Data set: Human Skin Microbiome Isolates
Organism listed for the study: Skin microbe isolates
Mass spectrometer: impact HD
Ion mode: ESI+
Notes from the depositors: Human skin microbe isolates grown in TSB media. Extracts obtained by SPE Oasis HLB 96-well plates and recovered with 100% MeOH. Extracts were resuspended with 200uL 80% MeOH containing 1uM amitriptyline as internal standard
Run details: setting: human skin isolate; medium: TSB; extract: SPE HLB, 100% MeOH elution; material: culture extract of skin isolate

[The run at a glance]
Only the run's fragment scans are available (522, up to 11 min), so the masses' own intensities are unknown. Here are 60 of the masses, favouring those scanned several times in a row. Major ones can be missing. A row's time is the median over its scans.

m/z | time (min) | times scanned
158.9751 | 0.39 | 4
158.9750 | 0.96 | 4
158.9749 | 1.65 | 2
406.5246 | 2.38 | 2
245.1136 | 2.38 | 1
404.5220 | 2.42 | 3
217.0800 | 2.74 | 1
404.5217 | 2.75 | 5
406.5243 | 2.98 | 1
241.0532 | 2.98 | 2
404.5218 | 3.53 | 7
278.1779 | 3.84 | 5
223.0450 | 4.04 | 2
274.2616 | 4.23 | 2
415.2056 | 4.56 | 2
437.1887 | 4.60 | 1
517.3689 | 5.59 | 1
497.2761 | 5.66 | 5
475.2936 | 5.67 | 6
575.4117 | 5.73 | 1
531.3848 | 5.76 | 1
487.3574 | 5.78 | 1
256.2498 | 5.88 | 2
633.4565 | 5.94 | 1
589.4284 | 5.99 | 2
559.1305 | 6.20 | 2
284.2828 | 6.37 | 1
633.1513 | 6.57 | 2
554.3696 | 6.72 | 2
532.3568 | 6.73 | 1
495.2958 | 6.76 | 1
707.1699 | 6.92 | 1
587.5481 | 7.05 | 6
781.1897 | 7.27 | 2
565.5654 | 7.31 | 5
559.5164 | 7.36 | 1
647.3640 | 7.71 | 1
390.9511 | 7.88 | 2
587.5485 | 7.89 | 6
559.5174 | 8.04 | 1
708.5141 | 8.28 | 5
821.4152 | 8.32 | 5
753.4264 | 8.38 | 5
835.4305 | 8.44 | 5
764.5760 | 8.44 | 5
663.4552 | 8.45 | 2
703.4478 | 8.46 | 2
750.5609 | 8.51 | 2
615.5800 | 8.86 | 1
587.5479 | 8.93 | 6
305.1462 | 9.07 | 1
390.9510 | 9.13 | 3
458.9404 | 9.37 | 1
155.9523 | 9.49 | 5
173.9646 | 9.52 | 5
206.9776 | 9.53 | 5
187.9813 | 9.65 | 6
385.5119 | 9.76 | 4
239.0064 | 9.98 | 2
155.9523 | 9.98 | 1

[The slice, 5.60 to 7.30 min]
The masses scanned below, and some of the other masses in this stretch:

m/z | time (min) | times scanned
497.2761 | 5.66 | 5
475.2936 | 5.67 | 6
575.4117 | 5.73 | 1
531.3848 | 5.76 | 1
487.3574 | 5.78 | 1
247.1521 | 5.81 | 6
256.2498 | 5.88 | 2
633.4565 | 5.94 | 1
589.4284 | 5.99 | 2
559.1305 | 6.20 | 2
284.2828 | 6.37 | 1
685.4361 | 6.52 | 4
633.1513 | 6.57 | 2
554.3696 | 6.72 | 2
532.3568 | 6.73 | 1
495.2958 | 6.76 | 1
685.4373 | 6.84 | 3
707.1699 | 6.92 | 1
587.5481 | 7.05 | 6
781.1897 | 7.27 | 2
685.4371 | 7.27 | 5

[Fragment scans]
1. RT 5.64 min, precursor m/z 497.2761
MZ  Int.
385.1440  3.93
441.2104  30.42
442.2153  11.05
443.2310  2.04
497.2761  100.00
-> Ion formula probably C26H34N8NaO+. A better scan would help confirm this.

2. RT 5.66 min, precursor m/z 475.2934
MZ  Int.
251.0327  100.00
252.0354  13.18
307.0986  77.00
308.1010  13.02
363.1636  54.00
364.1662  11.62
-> Ion formula probably C26H35N8O+. This ion alone may not settle the call. Some main peaks are unassigned, so the spectrum may be mixed.

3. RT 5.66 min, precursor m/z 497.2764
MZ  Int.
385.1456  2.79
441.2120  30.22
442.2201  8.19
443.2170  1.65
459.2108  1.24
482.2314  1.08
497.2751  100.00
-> Ion formula probably C26H34N8NaO+. A better scan would help confirm this. Estimated probability 0.78.
Assigned peaks:
- 441.2120 C22H26N8NaO+ (C4H8 lost)
- 442.2201 C22H27N8NaO+•
- 497.2751 precursor

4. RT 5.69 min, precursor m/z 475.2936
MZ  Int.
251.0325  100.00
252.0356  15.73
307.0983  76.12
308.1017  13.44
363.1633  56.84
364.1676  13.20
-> Ion formula probably C26H35N8O+. This ion alone may not settle the call. Some main peaks are unassigned, so the spectrum may be mixed.

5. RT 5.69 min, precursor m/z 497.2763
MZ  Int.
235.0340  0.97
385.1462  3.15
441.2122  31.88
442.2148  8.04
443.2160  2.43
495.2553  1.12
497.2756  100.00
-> Ion formula probably C26H34N8NaO+. A better scan would help confirm this. Estimated probability 0.78.
Assigned peaks:
- 441.2122 C22H26N8NaO+ (C4H8 lost)
- 497.2756 precursor

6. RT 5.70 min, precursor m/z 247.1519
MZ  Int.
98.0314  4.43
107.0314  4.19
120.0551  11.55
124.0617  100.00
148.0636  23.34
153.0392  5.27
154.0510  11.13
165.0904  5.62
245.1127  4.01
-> No formula scored well. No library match.

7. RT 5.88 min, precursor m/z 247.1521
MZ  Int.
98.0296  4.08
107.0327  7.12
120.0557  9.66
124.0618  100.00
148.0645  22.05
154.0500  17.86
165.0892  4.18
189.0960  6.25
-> No formula scored well. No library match.

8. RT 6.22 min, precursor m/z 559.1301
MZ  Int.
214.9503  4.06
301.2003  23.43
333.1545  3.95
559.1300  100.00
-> Ion formula probably C26H25ClN6NaO3S+. A better scan would help confirm this.

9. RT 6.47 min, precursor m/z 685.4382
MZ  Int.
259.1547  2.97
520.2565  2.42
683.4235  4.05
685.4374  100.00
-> Ion formula probably C42H63NaO4P+. A better scan would help confirm this.

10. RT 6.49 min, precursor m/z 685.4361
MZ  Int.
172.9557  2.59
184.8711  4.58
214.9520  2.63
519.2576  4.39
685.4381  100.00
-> Ion formula probably C42H63NaO4P+. A better scan would help confirm this.

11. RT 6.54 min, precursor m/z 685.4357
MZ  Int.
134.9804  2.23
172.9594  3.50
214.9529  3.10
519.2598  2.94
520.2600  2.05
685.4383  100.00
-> Ion formula probably C42H63NaO4P+. A better scan would help confirm this.

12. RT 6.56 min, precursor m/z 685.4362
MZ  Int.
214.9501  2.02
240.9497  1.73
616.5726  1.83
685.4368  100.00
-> Ion formula probably C42H63NaO4P+. A better scan would help confirm this.

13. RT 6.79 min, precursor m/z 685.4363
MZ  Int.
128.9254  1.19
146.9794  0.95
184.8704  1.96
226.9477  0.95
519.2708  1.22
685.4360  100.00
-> Composition C42H63NaO4P+; not identified further. This ion alone may not settle the call.

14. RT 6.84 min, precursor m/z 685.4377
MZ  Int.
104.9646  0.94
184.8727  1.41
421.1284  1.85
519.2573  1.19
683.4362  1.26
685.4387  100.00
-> Ion formula probably C42H63NaO4P+. This ion alone may not settle the call.

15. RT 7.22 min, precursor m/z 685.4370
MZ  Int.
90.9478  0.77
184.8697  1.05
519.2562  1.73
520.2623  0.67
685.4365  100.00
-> Composition C42H63NaO4P+; not identified further. This ion alone may not settle the call.

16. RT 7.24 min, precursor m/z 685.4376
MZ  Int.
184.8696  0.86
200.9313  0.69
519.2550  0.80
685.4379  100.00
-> Composition C42H63NaO4P+; not identified further. This ion alone may not settle the call.

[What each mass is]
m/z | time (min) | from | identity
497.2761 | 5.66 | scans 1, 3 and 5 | tentatively C26H34N8NaO+
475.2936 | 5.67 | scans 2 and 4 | tentatively C26H35N8O+ (the spectrum may be mixed)
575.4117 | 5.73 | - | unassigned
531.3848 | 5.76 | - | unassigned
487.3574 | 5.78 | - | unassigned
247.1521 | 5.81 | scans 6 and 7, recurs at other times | unassigned (perhaps background, or a peak's tail)
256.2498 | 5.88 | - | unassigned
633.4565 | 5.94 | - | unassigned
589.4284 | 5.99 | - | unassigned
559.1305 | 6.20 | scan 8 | tentatively C26H25ClN6NaO3S+
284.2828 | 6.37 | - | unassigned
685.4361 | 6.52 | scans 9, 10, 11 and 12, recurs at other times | tentatively C42H63NaO4P+ (perhaps background, or a peak's tail)
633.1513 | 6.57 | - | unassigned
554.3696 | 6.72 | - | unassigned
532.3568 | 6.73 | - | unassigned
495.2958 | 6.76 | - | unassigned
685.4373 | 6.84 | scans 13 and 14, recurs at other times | probably C42H63NaO4P+ (perhaps background, or a peak's tail)
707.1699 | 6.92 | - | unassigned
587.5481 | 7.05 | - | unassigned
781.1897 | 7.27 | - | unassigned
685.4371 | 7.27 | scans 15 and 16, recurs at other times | probably C42H63NaO4P+ (perhaps background, or a peak's tail)